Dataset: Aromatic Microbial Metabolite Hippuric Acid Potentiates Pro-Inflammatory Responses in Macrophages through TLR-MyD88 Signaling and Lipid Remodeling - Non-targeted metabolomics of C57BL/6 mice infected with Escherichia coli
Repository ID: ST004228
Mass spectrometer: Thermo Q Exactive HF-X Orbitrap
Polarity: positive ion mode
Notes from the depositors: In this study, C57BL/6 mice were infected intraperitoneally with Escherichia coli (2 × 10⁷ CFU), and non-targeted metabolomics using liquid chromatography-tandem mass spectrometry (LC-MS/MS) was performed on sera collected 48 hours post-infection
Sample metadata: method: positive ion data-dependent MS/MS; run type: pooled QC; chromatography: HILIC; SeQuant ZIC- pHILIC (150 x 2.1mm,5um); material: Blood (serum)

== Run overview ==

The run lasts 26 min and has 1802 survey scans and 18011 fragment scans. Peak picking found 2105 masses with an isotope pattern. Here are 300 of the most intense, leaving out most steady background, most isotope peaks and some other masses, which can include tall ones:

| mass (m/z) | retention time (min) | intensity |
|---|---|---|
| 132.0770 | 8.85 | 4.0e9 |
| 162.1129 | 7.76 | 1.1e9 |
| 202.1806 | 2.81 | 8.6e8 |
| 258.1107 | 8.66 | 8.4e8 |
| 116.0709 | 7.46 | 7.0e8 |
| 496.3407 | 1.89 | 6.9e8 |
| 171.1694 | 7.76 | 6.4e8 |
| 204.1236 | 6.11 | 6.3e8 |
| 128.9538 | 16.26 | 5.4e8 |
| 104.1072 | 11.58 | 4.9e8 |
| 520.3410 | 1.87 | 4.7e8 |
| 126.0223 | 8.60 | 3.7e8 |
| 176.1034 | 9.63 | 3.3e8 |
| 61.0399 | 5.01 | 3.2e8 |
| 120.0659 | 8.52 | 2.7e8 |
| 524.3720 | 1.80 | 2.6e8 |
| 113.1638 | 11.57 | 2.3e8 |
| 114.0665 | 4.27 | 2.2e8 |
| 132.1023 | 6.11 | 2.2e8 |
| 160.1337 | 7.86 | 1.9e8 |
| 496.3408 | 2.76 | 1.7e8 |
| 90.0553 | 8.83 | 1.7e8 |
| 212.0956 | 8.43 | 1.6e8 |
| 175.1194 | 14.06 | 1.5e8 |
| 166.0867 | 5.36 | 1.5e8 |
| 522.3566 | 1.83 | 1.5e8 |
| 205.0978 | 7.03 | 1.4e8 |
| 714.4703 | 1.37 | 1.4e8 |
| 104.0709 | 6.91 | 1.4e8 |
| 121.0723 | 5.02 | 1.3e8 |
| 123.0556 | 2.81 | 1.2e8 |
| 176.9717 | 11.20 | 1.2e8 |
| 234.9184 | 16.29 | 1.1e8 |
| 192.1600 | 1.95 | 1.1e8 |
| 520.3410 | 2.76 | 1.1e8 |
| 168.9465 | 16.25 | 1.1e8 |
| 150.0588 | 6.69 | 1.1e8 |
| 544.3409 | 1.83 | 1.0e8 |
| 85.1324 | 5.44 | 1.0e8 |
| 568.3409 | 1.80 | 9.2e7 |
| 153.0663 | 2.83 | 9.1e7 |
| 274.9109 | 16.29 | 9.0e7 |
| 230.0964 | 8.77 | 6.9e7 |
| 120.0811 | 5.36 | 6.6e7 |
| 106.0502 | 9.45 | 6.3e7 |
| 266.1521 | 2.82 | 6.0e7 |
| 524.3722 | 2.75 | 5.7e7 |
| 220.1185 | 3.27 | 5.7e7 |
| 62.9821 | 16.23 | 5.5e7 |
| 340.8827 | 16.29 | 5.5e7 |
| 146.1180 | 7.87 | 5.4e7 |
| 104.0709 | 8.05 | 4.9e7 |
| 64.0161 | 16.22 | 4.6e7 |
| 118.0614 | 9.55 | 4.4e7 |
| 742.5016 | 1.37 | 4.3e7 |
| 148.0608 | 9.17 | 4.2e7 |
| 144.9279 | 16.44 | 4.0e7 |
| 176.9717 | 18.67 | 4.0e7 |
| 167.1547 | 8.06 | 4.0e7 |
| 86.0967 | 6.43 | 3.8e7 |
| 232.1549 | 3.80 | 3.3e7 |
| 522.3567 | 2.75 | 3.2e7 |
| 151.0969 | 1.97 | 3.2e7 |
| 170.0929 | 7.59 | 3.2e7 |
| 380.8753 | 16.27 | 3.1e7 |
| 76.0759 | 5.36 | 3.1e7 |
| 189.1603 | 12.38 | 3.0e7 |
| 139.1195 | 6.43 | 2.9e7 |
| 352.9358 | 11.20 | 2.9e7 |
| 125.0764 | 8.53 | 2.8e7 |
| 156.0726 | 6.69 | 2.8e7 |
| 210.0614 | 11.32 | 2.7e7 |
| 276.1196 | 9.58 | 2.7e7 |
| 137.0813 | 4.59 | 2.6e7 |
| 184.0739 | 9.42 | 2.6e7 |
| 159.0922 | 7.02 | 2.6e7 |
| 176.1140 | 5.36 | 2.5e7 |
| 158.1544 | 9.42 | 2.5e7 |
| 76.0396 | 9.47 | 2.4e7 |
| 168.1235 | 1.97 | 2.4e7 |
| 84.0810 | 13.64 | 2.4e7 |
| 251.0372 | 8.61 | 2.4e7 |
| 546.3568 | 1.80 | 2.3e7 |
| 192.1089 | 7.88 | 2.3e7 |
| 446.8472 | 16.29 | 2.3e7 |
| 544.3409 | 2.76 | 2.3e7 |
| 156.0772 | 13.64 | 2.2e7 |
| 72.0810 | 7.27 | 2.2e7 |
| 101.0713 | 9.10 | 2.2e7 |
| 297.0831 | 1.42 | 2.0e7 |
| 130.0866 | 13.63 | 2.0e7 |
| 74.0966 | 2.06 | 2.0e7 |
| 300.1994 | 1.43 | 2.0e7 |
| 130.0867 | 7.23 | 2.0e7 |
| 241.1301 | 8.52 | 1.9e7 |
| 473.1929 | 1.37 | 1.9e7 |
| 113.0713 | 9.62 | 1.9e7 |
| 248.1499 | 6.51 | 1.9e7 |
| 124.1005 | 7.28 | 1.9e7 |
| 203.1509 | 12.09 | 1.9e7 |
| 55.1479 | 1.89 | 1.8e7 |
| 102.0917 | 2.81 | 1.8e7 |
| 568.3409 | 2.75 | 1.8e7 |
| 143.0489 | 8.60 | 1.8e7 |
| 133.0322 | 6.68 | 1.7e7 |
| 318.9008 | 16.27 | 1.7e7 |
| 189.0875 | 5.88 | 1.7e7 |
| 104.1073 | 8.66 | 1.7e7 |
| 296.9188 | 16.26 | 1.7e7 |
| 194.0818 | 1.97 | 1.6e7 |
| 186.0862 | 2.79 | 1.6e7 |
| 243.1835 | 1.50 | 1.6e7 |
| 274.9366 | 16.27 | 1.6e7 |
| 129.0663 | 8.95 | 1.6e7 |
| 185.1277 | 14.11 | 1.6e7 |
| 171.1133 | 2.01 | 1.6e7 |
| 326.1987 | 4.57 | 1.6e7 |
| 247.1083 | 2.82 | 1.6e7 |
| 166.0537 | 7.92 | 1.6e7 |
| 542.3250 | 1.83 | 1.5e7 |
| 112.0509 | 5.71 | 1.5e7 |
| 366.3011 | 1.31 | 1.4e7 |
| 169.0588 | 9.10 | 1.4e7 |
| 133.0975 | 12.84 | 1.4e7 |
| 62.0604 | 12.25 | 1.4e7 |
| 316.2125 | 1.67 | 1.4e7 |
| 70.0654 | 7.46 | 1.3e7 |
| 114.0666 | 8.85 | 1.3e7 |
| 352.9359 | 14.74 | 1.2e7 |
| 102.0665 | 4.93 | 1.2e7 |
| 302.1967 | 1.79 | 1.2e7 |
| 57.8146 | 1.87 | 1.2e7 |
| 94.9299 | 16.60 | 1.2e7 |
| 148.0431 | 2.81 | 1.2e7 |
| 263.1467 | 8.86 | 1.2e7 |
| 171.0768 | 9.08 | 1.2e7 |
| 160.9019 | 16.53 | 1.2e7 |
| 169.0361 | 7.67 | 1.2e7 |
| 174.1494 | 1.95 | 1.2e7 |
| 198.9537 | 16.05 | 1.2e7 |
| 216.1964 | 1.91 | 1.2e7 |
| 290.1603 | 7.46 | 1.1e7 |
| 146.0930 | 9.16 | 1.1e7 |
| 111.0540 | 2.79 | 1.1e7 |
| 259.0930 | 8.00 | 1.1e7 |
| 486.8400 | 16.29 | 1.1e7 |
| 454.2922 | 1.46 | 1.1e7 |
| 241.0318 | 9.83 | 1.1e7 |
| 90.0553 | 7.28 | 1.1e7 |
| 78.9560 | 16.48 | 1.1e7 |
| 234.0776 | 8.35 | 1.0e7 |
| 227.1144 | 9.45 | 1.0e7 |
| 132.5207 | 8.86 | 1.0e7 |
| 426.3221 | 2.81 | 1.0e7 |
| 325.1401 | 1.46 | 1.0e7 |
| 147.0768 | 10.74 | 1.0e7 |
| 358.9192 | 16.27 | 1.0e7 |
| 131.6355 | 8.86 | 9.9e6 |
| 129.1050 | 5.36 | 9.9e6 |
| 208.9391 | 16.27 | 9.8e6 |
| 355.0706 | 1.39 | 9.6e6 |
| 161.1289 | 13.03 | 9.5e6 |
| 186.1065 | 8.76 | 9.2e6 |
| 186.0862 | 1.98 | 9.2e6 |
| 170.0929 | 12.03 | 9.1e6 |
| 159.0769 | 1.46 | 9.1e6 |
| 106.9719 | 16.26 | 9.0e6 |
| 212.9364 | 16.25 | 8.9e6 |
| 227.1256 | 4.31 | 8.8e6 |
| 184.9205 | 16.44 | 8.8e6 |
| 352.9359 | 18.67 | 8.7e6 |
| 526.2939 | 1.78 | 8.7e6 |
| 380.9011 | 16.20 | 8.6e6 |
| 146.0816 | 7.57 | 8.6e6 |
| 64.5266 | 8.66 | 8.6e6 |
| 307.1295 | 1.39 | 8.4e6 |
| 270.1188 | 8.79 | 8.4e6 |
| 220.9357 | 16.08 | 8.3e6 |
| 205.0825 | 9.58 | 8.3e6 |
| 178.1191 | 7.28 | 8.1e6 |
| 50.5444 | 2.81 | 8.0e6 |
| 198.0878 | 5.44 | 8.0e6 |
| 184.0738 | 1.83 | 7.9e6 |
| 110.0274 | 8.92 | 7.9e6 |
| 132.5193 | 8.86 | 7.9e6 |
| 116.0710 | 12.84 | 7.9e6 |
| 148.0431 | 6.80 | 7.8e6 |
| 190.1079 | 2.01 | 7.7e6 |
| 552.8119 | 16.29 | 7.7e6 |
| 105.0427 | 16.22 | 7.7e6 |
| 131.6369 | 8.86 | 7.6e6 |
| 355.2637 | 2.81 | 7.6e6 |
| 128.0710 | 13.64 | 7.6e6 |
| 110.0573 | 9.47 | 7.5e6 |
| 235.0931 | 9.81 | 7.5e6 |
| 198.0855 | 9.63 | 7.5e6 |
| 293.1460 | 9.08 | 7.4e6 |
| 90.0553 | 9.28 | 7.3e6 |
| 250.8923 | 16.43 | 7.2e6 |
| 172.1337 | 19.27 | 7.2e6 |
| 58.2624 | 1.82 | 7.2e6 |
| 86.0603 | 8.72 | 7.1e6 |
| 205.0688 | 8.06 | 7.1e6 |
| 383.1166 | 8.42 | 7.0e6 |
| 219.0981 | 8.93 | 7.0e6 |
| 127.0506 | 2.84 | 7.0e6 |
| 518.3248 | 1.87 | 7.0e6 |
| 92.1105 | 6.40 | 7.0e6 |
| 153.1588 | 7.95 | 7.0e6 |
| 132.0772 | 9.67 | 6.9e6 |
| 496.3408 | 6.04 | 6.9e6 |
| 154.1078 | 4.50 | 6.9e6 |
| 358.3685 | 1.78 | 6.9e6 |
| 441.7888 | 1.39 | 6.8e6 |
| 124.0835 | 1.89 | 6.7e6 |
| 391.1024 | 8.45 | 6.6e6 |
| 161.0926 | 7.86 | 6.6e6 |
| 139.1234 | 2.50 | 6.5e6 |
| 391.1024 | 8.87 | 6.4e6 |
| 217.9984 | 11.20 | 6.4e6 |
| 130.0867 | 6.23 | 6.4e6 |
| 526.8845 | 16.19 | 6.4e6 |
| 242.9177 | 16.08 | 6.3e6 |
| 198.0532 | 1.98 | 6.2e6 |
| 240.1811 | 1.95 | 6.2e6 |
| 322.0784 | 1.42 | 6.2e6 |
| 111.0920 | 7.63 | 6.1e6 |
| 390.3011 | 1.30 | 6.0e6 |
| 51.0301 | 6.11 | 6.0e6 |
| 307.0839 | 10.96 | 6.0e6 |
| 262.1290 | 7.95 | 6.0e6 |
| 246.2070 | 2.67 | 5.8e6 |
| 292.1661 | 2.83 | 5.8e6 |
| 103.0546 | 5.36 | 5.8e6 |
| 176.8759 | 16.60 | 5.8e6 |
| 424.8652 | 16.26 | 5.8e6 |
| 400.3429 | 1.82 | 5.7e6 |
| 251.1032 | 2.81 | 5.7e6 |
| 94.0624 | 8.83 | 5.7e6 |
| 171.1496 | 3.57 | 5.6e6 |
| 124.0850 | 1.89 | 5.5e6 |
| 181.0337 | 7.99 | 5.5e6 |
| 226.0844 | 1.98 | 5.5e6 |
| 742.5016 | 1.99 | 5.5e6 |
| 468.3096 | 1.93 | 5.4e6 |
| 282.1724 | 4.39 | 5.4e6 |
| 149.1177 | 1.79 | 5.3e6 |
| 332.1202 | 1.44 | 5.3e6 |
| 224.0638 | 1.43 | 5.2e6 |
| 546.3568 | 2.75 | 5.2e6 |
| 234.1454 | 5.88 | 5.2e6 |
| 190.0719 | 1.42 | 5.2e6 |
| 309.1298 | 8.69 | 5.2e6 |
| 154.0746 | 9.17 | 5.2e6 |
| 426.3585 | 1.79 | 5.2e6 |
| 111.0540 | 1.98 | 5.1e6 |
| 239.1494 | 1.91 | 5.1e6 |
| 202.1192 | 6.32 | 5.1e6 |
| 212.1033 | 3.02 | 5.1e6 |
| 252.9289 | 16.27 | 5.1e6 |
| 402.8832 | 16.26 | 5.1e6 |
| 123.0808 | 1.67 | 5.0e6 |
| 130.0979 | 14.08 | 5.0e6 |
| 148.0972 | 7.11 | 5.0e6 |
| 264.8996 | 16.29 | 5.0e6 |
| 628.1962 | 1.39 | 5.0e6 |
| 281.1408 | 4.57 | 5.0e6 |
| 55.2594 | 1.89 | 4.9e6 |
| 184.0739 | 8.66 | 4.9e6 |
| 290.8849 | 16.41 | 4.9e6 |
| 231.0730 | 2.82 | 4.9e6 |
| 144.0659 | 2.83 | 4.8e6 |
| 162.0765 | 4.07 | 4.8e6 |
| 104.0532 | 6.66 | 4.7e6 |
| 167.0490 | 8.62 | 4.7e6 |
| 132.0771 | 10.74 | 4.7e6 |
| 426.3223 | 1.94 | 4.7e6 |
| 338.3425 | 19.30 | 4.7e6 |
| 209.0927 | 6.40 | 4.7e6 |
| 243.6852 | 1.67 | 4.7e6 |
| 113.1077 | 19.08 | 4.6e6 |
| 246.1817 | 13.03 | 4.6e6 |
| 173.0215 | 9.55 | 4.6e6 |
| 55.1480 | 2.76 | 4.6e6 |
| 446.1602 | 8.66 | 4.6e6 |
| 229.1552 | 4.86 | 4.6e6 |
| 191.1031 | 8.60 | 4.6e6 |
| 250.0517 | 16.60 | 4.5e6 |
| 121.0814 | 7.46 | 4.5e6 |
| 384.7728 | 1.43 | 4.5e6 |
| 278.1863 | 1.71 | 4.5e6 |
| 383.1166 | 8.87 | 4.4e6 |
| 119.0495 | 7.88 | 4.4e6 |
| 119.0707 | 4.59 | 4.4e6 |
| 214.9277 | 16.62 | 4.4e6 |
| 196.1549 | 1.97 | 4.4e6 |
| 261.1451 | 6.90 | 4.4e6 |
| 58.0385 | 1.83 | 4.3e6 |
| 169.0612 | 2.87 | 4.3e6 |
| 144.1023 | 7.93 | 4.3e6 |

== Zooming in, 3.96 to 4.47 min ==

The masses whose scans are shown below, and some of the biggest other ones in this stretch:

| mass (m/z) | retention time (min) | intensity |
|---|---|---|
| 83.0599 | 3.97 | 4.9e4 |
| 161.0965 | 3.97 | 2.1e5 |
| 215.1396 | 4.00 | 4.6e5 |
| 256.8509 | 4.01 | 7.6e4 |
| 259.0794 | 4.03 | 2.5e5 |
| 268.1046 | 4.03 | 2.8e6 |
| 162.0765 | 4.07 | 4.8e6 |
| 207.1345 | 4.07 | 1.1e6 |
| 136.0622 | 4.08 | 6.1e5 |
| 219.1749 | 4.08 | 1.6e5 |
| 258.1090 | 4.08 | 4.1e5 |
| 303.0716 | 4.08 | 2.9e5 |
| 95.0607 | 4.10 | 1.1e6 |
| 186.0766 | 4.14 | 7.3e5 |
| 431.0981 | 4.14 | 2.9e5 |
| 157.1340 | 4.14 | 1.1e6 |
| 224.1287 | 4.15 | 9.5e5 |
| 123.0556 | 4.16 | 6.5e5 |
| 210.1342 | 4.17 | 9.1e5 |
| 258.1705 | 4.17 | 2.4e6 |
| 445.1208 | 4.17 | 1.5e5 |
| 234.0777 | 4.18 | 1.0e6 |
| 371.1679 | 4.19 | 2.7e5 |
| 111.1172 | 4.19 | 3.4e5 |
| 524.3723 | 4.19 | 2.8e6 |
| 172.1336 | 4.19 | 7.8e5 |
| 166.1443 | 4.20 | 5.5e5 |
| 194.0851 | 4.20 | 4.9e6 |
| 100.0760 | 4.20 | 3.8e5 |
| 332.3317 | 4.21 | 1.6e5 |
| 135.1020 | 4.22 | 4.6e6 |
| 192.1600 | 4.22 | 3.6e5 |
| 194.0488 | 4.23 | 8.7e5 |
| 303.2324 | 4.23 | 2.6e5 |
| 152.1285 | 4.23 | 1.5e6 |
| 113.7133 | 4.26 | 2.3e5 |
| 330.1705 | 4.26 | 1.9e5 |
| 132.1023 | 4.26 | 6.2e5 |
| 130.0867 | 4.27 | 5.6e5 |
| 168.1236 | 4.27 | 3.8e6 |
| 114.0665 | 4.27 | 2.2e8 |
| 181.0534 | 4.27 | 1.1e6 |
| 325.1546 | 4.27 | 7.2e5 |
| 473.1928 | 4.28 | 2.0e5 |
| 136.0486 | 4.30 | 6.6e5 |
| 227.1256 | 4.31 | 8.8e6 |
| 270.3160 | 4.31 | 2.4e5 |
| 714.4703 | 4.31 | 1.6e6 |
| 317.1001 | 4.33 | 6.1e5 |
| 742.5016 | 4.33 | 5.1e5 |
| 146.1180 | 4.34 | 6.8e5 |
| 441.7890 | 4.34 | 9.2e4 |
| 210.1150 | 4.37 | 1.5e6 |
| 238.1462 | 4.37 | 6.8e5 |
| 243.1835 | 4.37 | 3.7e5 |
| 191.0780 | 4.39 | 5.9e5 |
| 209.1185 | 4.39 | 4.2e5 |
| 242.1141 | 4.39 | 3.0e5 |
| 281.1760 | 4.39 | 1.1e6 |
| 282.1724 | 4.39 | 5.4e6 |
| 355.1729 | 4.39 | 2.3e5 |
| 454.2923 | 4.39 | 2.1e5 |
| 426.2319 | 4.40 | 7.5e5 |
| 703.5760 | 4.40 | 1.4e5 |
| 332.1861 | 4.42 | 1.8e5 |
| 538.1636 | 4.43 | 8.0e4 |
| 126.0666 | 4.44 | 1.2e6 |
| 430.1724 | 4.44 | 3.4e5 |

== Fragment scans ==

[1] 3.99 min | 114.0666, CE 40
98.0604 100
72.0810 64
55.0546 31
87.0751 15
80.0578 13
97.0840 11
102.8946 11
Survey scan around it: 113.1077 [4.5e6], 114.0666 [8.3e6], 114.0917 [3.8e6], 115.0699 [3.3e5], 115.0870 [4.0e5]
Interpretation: Composition C4H8N3O+; not identified further. This scan alone may not settle the call. Much of the strong signal is not assigned to this ion.

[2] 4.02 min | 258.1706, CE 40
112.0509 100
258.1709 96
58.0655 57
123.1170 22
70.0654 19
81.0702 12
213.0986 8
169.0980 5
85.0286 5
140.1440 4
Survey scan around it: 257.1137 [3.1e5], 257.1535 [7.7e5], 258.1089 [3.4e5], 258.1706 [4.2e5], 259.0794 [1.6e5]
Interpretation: Ion formula probably C13H24NO4+. (p = 0.50) The spectrum may be mixed.
Chance of each structure for C13H23NO4 [M+H]+:
4-oxo-4-(2,2,6,6-tetramethylpiperidin-4-yl)oxybutanoic acid, CC1(C)CC(OC(=O)CCC(=O)O)CC(C)(C)N1, p=0.43
not listed, p=0.57
Peak formulas, by exact mass:
m/z 58.0655 C3H8N+
m/z 70.0654 C4H8N+
m/z 81.0702 C6H9+
m/z 85.0286 C4H5O2+
m/z 123.1170 C9H15+
m/z 140.1440 C9H18N+
m/z 258.1709 precursor

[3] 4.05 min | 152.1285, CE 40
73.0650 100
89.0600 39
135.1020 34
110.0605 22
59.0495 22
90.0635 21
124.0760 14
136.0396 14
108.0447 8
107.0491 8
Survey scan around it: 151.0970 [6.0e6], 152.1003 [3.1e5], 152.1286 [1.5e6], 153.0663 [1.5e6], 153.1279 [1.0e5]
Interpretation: Likely 2-(2-Ethoxyethoxy)ethanol, CCOCCOCCO (C6H14O3, [M+NH4]+). (p = 0.70). Likely class: Organooxygen compounds. This scan alone may not settle the call.
Chance of each structure for C6H14O3 [M+NH4]+:
2-(2-Ethoxyethoxy)ethanol, CCOCCOCCO, p=0.70
not listed, p=0.30
Peak formulas, by exact mass:
m/z 59.0495 C3H7O+
m/z 73.0650 C4H9O+ (piece *CCOCC)
m/z 89.0600 C4H9O2+
m/z 135.1020 C6H15O3+ (loss of NH3)

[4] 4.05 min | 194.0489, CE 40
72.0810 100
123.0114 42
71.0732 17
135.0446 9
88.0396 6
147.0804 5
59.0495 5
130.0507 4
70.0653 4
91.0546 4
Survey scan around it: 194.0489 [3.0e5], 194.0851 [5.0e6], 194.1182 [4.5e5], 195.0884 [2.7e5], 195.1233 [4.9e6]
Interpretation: Ion formula probably C6H12NO4S+. (p = 0.64) The spectrum may be mixed.
Peak formulas, by exact mass:
m/z 59.0495 C3H7O+
m/z 70.0653 C4H8N+
m/z 72.0810 C4H10N+
m/z 88.0396 C3H6NO2+
m/z 123.0114 C3H7O3S+ (loss of C3H5NO)
m/z 130.0507 C5H8NO3+ (loss of CH4OS)

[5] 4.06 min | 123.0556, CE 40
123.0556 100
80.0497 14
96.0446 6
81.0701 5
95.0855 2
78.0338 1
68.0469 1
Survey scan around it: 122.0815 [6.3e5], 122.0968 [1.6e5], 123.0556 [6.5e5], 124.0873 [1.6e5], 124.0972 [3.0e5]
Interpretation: Likely Nicotinamide, NC(=O)c1cccnc1 or a close isomer (C6H6N2O, [M+H]+). (p = 0.77).
Chance of each structure for C6H6N2O [M+H]+:
Nicotinamide, NC(=O)c1cccnc1, p=0.45
not listed, p=0.55
Peak formulas, by exact mass:
m/z 78.0338 C5H4N+ (loss of CH3NO)
m/z 80.0497 C5H6N+ (loss of HNCO)
m/z 96.0446 C5H6NO+ (loss of HCN)
m/z 123.0556 precursor

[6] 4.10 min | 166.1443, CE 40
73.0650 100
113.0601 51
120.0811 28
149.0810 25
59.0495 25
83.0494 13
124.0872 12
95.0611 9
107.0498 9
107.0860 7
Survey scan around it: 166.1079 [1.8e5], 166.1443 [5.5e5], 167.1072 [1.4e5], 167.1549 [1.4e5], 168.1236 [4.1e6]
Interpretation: Ion formula probably C7H20NO3+. (p = 0.51).
Peak formulas, by exact mass:
m/z 59.0495 C3H7O+
m/z 73.0650 C4H9O+
m/z 83.0494 C5H7O+

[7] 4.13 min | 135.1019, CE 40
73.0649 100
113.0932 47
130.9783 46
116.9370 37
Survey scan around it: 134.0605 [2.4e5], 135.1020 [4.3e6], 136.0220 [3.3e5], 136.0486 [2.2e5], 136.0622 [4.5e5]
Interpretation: Likely formula C6H14O3 ([M+H]+, ion C6H15O3+).

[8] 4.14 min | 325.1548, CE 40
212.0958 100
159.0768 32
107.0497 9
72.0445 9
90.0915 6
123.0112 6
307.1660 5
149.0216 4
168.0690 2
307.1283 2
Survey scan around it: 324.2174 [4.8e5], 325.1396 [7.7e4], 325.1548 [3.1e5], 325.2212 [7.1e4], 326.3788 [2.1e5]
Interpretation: Tentative formulas, best first: C11H25N4O5S+, score 0.66. If right, neutral C11H24N4O5S, [M+H]+. If C11H25N4O5S+: fragment formulas: 212.0958 C7H18NO4S+, 159.0768 C6H11N2O3+, 123.0112 C3H7O3S+, 107.0497 C7H7O+, 90.0915 C4H12NO+, 72.0445 C3H6NO+.

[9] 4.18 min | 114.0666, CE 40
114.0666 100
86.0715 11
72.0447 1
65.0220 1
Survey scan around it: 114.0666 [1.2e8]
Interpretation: Likely formula C4H7N3O ([M+H]+, ion C4H8N3O+). (p = 0.80).
Chance of each structure for C4H7N3O [M+H]+:
Creatinine, CN1CC(=O)NC1=N, p=0.30
not listed, p=0.70
Peak formulas, by exact mass:
m/z 72.0447 C3H6NO+ (loss of CH2N2)
m/z 86.0715 C3H8N3+ (loss of CO)
m/z 114.0666 precursor

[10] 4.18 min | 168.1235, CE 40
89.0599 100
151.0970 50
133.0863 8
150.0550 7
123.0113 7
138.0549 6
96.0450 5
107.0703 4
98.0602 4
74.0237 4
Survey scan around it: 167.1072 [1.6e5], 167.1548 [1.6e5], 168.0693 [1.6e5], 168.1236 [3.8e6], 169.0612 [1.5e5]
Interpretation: [M+NH4]+ of C6H14O4; a weak lead is Triethylene glycol, OCCOCCOCCO or something close to it. (p = 0.52). Likely class: Organooxygen compounds.
Chance of each structure for C6H14O4 [M+NH4]+:
Triethylene glycol, OCCOCCOCCO, p=0.49
not listed, p=0.51
Peak formulas, by exact mass:
m/z 89.0599 C4H9O2+
m/z 133.0863 C6H13O3+ (loss of H2O + NH3)
m/z 151.0970 C6H15O4+ (loss of NH3)

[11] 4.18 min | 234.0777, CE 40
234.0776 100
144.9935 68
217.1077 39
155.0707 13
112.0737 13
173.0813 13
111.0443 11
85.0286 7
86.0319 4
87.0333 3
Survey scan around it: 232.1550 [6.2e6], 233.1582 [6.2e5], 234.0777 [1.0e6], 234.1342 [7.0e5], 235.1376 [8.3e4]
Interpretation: Likely formula C7H17NO4S ([M+Na]+, ion C7H17NNaO4S+). (p = 0.75). Likely class: Organic sulfonic acids and derivatives.
Chance of each structure for C7H17NO4S [M+Na]+:
C[N+](C)(CCO)CCCS(=O)(=O)[O-], p=0.35
not listed, p=0.65
Peak formulas, by exact mass:
m/z 85.0286 C4H5O2+
m/z 111.0443 C6H7O2+
m/z 112.0737 C4H11NNaO+
m/z 144.9935 C3H6NaO3S+ (loss of C4H11NO)
m/z 234.0776 precursor

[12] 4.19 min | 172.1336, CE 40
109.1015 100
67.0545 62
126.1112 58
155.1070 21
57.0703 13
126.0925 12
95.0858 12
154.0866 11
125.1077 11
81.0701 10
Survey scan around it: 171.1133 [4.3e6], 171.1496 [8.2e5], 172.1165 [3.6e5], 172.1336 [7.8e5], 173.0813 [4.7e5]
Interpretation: Composition C9H18NO2+; not identified further. (p = 1.00).
Peak formulas, by exact mass:
m/z 57.0703 C4H9+
m/z 67.0545 C5H7+
m/z 81.0701 C6H9+ (loss of C3H9NO2)
m/z 95.0858 C7H11+ (loss of C2H7NO2)
m/z 109.1015 C8H13+ (loss of CH5NO2)
m/z 155.1070 C9H15O2+ (loss of NH3)

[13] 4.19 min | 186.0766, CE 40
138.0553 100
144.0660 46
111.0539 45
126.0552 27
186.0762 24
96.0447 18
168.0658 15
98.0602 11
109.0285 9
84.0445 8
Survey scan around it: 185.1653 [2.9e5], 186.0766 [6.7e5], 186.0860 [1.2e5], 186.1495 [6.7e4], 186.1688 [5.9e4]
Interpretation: Composition C8H12NO4+; not identified further. (p = 1.00). Likely class: Organooxygen compounds.
Peak formulas, by exact mass:
m/z 84.0445 C4H6NO+
m/z 96.0447 C5H6NO+ (loss of C3H6O3)
m/z 98.0602 C5H8NO+ (loss of C3H4O3)
m/z 109.0285 C6H5O2+ (loss of C2H7NO2)
m/z 126.0552 C6H8NO2+ (loss of C2H4O2)
m/z 138.0553 C7H8NO2+ (loss of CH4O2)
m/z 144.0660 C6H10NO3+ (loss of C2H2O)
m/z 168.0658 C8H10NO3+ (loss of H2O)
m/z 186.0762 precursor

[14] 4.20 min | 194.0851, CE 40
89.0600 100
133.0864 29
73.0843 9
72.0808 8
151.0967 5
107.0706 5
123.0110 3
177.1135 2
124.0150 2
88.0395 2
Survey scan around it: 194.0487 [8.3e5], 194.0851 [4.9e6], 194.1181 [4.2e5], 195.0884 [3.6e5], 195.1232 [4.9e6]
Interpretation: Composition C7H16NO3S+; not identified further. (p = 0.90).
Peak formulas, by exact mass:
m/z 72.0808 C4H10N+
m/z 89.0600 C4H9O2+
m/z 107.0706 C4H11O3+ (loss of C3H5NS)
m/z 133.0864 C6H13O3+ (loss of CH3NS)

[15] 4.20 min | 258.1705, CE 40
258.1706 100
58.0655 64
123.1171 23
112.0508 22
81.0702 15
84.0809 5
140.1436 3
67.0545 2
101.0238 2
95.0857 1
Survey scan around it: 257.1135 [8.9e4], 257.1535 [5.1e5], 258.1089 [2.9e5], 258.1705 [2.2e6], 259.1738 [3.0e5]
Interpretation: Likely formula C13H23NO4 ([M+H]+, ion C13H24NO4+). (p = 0.97).
Chance of each structure for C13H23NO4 [M+H]+:
4-oxo-4-(2,2,6,6-tetramethylpiperidin-4-yl)oxybutanoic acid, CC1(C)CC(OC(=O)CCC(=O)O)CC(C)(C)N1, p=0.39
COC(=O)CC(=O)OC1CC(C)(C)NC(C)(C)C1, p=0.07
not listed, p=0.54
Peak formulas, by exact mass:
m/z 58.0655 C3H8N+
m/z 81.0702 C6H9+
m/z 84.0809 C5H10N+
m/z 123.1171 C9H15+
m/z 140.1436 C9H18N+
m/z 258.1706 precursor

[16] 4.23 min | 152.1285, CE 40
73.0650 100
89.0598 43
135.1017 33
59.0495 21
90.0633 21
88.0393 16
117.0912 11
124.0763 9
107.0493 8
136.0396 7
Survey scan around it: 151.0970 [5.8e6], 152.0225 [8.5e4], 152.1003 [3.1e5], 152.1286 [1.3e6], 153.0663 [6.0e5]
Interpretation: Composition C6H18NO3+; not identified further. Another ion of the same compound would help confirm this. (p = 0.98).
Peak formulas, by exact mass:
m/z 59.0495 C3H7O+
m/z 73.0650 C4H9O+
m/z 89.0598 C4H9O2+
m/z 117.0912 C6H13O2+ (loss of H2O + NH3)
m/z 135.1017 C6H15O3+ (loss of NH3)

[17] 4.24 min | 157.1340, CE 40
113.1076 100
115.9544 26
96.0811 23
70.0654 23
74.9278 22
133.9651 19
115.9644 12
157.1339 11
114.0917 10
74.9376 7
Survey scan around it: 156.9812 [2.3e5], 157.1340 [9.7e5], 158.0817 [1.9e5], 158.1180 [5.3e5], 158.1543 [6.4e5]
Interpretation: Composition C8H17N2O+; not identified further. (p = 0.95).
Peak formulas, by exact mass:
m/z 70.0654 C4H8N+ (loss of C4H9NO)
m/z 96.0811 C6H10N+ (loss of C2H7NO)
m/z 113.1076 C6H13N2+ (loss of C2H4O)
m/z 114.0917 C6H12NO+ (loss of C2H5N)
m/z 157.1339 precursor

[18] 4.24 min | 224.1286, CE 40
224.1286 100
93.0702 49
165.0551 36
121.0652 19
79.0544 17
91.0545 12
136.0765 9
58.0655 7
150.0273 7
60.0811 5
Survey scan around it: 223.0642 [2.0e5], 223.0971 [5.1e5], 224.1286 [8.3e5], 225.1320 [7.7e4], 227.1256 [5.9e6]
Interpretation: Composition C12H18NO3+; not identified further. (p = 1.00).
Chance of each structure for C12H18NO3 [M]+:
tyrosine betaine, C[N+](C)(C)C(Cc1ccc(O)cc1)C(=O)O, p=0.10
C[N+](C)(C)CC(OC(=O)O)c1ccccc1 (in silico), p=0.05
not listed, p=0.85
Peak formulas, by exact mass:
m/z 58.0655 C3H8N+
m/z 60.0811 C3H10N+
m/z 79.0544 C6H7+
m/z 91.0545 C7H7+
m/z 93.0702 C7H9+
m/z 121.0652 C8H9O+
m/z 136.0765 C8H10NO+ (loss of C4H8O2)
m/z 165.0551 C9H9O3+ (loss of C3H9N)
m/z 224.1286 precursor

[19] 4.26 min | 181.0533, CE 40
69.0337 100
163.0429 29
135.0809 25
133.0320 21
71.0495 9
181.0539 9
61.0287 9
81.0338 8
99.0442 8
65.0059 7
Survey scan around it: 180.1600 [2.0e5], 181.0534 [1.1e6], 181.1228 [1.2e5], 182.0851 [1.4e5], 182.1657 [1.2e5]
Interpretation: Likely formula C6H12O4S ([M+H]+, ion C6H13O4S+). (p = 0.84).
Chance of each structure for C6H12O4S [M+H]+:
C[S+]([O-])C=CC(O)C(O)CO (in silico), p=0.07
5-(hydroxymethyl)-3-methylsulfanyloxolane-2,4-diol, CSC1C(O)OC(CO)C1O, p=0.04
2-(hydroxymethyl)-4-methylsulfanyloxolane-3,4-diol, CSC1(O)COC(CO)C1O, p=0.03
not listed, p=0.86
Peak formulas, by exact mass:
m/z 61.0287 C2H5O2+
m/z 65.0059 CH5OS+
m/z 69.0337 C4H5O+
m/z 71.0495 C4H7O+
m/z 81.0338 C5H5O+
m/z 99.0442 C5H7O2+
m/z 133.0320 C5H9O2S+ (loss of CH4O2)
m/z 163.0429 C6H11O3S+ (loss of H2O)
m/z 181.0539 precursor

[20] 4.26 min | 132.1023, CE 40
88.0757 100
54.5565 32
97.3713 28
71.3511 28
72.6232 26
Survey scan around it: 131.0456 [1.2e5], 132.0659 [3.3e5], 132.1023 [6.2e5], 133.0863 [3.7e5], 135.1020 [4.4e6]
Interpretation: Composition C6H14NO2+; not identified further. This scan alone may not settle the call.

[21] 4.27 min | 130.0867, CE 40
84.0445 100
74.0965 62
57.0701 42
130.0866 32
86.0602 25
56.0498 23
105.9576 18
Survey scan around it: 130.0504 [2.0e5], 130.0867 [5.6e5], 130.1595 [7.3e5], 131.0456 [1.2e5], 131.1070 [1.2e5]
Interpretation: Likely formula C6H11NO2 ([M+H]+, ion C6H12NO2+). (p = 0.83) The spectrum may be mixed.
Peak formulas, by exact mass:
m/z 56.0498 C3H6N+ (loss of C3H6O2)
m/z 57.0701 C4H9+ (loss of C2H3NO2)
m/z 74.0965 C4H12N+ (loss of C2O2)
m/z 84.0445 C4H6NO+ (loss of C2H6O)
m/z 86.0602 C4H8NO+ (loss of C2H4O)
m/z 130.0866 precursor

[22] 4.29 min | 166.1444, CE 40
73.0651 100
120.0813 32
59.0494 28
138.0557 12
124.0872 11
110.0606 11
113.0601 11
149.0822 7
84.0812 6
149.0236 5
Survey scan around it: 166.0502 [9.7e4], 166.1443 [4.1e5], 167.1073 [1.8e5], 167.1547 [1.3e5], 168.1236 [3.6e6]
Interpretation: Likely formula C7H16O3 ([M+NH4]+, ion C7H20NO3+). (p = 0.89). Likely class: Organooxygen compounds.
Chance of each structure for C7H16O3 [M+NH4]+:
1-(1-methoxypropan-2-yloxy)propan-2-ol, COCC(C)OCC(C)O, p=0.09
1-(2-methoxypropoxy)propan-2-ol, COC(C)COCC(C)O, p=0.04
2-(1-methoxypropan-2-yloxy)propan-1-ol, COCC(C)OC(C)CO, p=0.04
1-ethoxy-2-(2-methoxyethoxy)ethane, CCOCCOCCOC, p=0.03
not listed, p=0.80
Peak formulas, by exact mass:
m/z 59.0494 C3H7O+
m/z 73.0651 C4H9O+

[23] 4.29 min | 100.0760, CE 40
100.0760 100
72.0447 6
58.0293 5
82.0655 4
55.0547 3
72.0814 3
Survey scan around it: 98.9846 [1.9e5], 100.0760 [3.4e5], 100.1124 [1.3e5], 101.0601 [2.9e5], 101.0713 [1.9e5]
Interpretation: Composition C5H10NO+; not identified further. (p = 1.00).
Peak formulas, by exact mass:
m/z 55.0547 C4H7+ (loss of CH3NO)
m/z 58.0293 C2H4NO+ (loss of C3H6)
m/z 72.0447 C3H6NO+ (loss of C2H4)
m/z 72.0814 C4H10N+ (loss of CO)
m/z 82.0655 C5H8N+ (loss of H2O)
m/z 100.0760 precursor

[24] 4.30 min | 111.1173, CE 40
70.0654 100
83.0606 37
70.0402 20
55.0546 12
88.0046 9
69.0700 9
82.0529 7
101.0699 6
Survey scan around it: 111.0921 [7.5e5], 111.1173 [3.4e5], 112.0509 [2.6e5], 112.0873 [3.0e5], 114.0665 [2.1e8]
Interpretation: By mass alone: 69.0700 C5H9+, 55.0546 C4H7+. The spectrum may be mixed.

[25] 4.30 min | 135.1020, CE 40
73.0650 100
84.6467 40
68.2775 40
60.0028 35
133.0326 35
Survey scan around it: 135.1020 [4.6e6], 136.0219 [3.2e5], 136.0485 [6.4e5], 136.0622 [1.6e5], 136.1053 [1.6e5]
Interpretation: Likely formula C6H14O3 ([M+H]+, ion C6H15O3+). Much of the strong signal is not assigned to this ion.

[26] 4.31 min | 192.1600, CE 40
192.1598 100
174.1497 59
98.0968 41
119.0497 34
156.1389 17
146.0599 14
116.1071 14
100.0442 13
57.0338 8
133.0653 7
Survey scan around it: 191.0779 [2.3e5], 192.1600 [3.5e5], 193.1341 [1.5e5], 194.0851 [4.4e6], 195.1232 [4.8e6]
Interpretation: Likely formula C9H21NO3 ([M+H]+, ion C9H22NO3+). (p = 0.98). Likely class: Organonitrogen compounds.
Chance of each structure for C9H21NO3 [M+H]+:
Triisopropanolamine, CC(O)CN(CC(C)O)CC(C)O, p=0.29
not listed, p=0.71
Peak formulas, by exact mass:
m/z 57.0338 C3H5O+
m/z 98.0968 C6H12N+
m/z 116.1071 C6H14NO+ (loss of C3H8O2)
m/z 156.1389 C9H18NO+ (loss of 2 H2O)
m/z 174.1497 C9H20NO2+ (loss of H2O)
m/z 192.1598 precursor

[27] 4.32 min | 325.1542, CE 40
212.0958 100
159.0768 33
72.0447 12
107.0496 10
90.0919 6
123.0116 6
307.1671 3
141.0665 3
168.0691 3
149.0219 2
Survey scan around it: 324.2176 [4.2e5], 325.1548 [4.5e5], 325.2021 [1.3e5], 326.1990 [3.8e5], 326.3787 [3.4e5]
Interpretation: By mass alone: 159.0768 C6H11N2O3+, 107.0496 C7H7O+, 90.0919 C4H12NO+, 72.0447 C3H6NO+.

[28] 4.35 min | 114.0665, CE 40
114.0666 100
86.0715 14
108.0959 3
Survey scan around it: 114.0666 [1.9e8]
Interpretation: Likely formula C4H7N3O ([M+H]+, ion C4H8N3O+). This scan alone may not settle the call. (p = 0.74).
Chance of each structure for C4H7N3O [M+H]+:
Creatinine, CN1CC(=O)NC1=N, p=0.27
not listed, p=0.73
Peak formulas, by exact mass:
m/z 86.0715 C3H8N3+ (loss of CO)
m/z 114.0666 precursor

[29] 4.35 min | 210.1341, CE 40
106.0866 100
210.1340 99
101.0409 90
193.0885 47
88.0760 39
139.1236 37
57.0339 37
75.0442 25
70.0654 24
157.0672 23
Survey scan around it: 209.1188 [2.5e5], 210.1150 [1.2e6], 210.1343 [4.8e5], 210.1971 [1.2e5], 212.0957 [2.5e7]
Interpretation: Likely bis-tris, OCCN(CCO)C(CO)(CO)CO (C8H19NO5, [M+H]+). (p = 0.81) Likely class: Organonitrogen compounds. This scan alone may not settle the call. The spectrum may be mixed.
Chance of each structure for C8H19NO5 [M+H]+:
bis-tris, OCCN(CCO)C(CO)(CO)CO, p=0.81
not listed, p=0.19
Peak formulas, by exact mass:
m/z 57.0339 C3H5O+
m/z 70.0654 C4H8N+
m/z 75.0442 C3H7O2+
m/z 88.0760 C4H10NO+
m/z 106.0866 C4H12NO2+ (piece *N(CCO)CCO)
m/z 210.1340 precursor

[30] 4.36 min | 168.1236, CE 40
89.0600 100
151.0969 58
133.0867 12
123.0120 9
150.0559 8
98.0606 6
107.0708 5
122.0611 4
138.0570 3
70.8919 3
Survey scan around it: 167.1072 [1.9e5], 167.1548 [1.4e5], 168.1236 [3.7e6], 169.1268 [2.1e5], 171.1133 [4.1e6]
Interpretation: [M+NH4]+ of C6H14O4; a weak lead is Triethylene glycol, OCCOCCOCCO or something close to it. (p = 0.52). Likely class: Organooxygen compounds.
Chance of each structure for C6H14O4 [M+NH4]+:
Triethylene glycol, OCCOCCOCCO, p=0.49
not listed, p=0.51
Peak formulas, by exact mass:
m/z 89.0600 C4H9O2+
m/z 107.0708 C4H11O3+ (loss of C2H7NO)
m/z 133.0867 C6H13O3+ (loss of H2O + NH3)
m/z 151.0969 C6H15O4+ (loss of NH3)

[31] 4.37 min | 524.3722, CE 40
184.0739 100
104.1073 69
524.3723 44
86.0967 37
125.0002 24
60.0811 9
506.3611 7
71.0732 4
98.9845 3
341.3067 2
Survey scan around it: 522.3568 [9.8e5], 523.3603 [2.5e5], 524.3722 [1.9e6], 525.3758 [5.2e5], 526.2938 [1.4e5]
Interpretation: LPC 18:0, C26H54NO7P, [M+H]+; lysophosphatidylcholine by its class-specific fragments. The spectrum gives chain length, not branching or attachment site.
Peak formulas, by exact mass:
m/z 60.0811 C3H10N+
m/z 86.0967 C5H12N+
m/z 104.1073 C5H14NO+
m/z 125.0002 C2H6O4P+
m/z 184.0739 C5H15NO4P+
m/z 506.3611 C26H53NO6P+ (loss of H2O)
m/z 524.3723 precursor

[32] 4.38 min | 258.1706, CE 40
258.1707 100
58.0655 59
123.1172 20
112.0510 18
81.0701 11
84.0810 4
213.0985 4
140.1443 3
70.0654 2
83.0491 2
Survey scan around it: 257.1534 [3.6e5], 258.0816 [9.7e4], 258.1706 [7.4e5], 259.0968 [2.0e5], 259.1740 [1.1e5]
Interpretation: Likely formula C13H23NO4 ([M+H]+, ion C13H24NO4+). (p = 0.96).
Chance of each structure for C13H23NO4 [M+H]+:
4-oxo-4-(2,2,6,6-tetramethylpiperidin-4-yl)oxybutanoic acid, CC1(C)CC(OC(=O)CCC(=O)O)CC(C)(C)N1, p=0.39
COC(=O)CC(=O)OC1CC(C)(C)NC(C)(C)C1, p=0.07
not listed, p=0.54
Peak formulas, by exact mass:
m/z 58.0655 C3H8N+
m/z 81.0701 C6H9+
m/z 84.0810 C5H10N+
m/z 123.1172 C9H15+
m/z 140.1443 C9H18N+
m/z 258.1707 precursor

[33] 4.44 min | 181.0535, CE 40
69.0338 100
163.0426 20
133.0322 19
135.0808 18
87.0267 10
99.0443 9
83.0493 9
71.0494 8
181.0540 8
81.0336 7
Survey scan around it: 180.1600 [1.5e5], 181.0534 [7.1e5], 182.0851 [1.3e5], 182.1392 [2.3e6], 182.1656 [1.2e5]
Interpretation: Likely formula C6H12O4S ([M+H]+, ion C6H13O4S+). (p = 0.83).
Chance of each structure for C6H12O4S [M+H]+:
C[S+]([O-])C=CC(O)C(O)CO (in silico), p=0.07
5-(hydroxymethyl)-3-methylsulfanyloxolane-2,4-diol, CSC1C(O)OC(CO)C1O, p=0.04
2-(hydroxymethyl)-4-methylsulfanyloxolane-3,4-diol, CSC1(O)COC(CO)C1O, p=0.03
not listed, p=0.86
Peak formulas, by exact mass:
m/z 69.0338 C4H5O+
m/z 71.0494 C4H7O+
m/z 81.0336 C5H5O+
m/z 83.0493 C5H7O+
m/z 87.0267 C4H7S+ (loss of C2H6O4)
m/z 99.0443 C5H7O2+
m/z 133.0322 C5H9O2S+ (loss of CH4O2)
m/z 163.0426 C6H11O3S+ (loss of H2O)
m/z 181.0540 precursor

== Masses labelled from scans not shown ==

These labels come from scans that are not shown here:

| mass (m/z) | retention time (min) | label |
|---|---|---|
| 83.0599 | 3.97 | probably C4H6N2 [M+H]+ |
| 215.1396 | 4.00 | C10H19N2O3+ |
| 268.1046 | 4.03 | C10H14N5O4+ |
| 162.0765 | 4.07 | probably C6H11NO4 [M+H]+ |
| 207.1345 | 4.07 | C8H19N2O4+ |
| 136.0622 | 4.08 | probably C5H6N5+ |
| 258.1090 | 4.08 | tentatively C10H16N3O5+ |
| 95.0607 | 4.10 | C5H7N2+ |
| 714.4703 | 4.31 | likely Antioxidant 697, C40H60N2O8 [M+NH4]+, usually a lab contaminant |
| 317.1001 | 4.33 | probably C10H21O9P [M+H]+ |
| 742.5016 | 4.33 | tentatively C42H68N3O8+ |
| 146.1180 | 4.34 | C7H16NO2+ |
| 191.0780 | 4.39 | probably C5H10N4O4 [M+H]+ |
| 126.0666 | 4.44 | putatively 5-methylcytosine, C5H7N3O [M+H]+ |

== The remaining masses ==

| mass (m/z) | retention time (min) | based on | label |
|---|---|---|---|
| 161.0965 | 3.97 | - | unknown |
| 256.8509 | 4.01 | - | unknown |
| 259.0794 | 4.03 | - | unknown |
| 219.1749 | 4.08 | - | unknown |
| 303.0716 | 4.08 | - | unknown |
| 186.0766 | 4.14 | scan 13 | C8H12NO4+ |
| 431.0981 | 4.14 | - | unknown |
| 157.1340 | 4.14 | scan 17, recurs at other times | C8H17N2O+ (perhaps background, or a peak's tail) |
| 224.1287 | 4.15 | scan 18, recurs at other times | C12H18NO3+ (perhaps background, or a peak's tail) |
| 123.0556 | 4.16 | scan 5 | likely Nicotinamide or an isomer, C6H6N2O [M+H]+ |
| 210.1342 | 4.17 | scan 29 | likely bis-tris, C8H19NO5 [M+H]+ (the spectrum may be mixed), usually a lab contaminant |
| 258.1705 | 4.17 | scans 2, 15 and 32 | probably C13H23NO4 [M+H]+ |
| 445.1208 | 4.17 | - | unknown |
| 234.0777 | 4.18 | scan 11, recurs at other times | probably C7H17NO4S [M+Na]+ (perhaps background, or a peak's tail) |
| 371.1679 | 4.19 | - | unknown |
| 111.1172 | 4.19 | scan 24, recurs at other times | unknown (perhaps background, or a peak's tail) |
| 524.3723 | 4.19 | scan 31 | LPC 18:0, C26H54NO7P [M+H]+ |
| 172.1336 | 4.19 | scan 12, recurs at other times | C9H18NO2+ (perhaps background, or a peak's tail) |
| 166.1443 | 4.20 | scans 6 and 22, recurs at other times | probably C7H16O3 [M+NH4]+ (perhaps background, or a peak's tail) |
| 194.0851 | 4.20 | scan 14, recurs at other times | C7H16NO3S+ (perhaps background, or a peak's tail) |
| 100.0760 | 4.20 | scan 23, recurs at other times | C5H10NO+ (perhaps background, or a peak's tail) |
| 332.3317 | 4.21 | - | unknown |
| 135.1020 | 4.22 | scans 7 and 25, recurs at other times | probably C6H14O3 [M+H]+ (perhaps background, or a peak's tail) |
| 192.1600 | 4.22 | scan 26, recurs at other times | probably C9H21NO3 [M+H]+ (perhaps background, or a peak's tail) |
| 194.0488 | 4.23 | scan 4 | tentatively C6H12NO4S+ (the spectrum may be mixed) |
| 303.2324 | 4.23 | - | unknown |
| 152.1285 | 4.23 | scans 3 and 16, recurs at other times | likely 2-(2-Ethoxyethoxy)ethanol, C6H14O3 [M+NH4]+, usually a lab contaminant (perhaps background, or a peak's tail) |
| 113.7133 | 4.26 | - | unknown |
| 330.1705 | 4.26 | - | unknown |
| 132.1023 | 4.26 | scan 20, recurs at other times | probably C6H14NO2+ (perhaps background, or a peak's tail) |
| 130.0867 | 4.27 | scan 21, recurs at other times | probably C6H11NO2 [M+H]+ (the spectrum may be mixed) (perhaps background, or a peak's tail) |
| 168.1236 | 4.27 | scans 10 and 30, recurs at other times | tentatively Triethylene glycol or an isomer, C6H14O4 [M+NH4]+, usually a lab contaminant (perhaps background, or a peak's tail) |
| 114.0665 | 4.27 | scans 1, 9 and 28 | probably C4H7N3O [M+H]+ |
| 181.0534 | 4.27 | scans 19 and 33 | probably C6H12O4S [M+H]+ |
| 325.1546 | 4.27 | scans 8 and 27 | unknown |
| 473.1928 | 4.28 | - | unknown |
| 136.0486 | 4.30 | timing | probably [M+Na]+ of the molecule that gives 114.0665 (C4H7N3O) |
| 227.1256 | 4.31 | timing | probably [2M+H]+ of the molecule that gives 114.0665 (C4H7N3O) |
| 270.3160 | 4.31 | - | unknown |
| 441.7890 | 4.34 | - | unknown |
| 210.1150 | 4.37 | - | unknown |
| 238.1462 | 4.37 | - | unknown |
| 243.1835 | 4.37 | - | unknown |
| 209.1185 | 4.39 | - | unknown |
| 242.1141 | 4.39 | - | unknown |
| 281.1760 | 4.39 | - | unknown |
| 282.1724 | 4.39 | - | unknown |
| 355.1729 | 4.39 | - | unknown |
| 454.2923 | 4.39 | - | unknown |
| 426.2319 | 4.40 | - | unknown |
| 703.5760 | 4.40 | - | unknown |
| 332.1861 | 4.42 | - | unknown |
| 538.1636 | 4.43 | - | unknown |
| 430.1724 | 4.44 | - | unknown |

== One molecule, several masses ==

- At 4.27 min, 3 masses probably come from one molecule, C4H7N3O: 114.0665 [M+H]+, 136.0486 [M+Na]+ and 227.1256 [2M+H]+.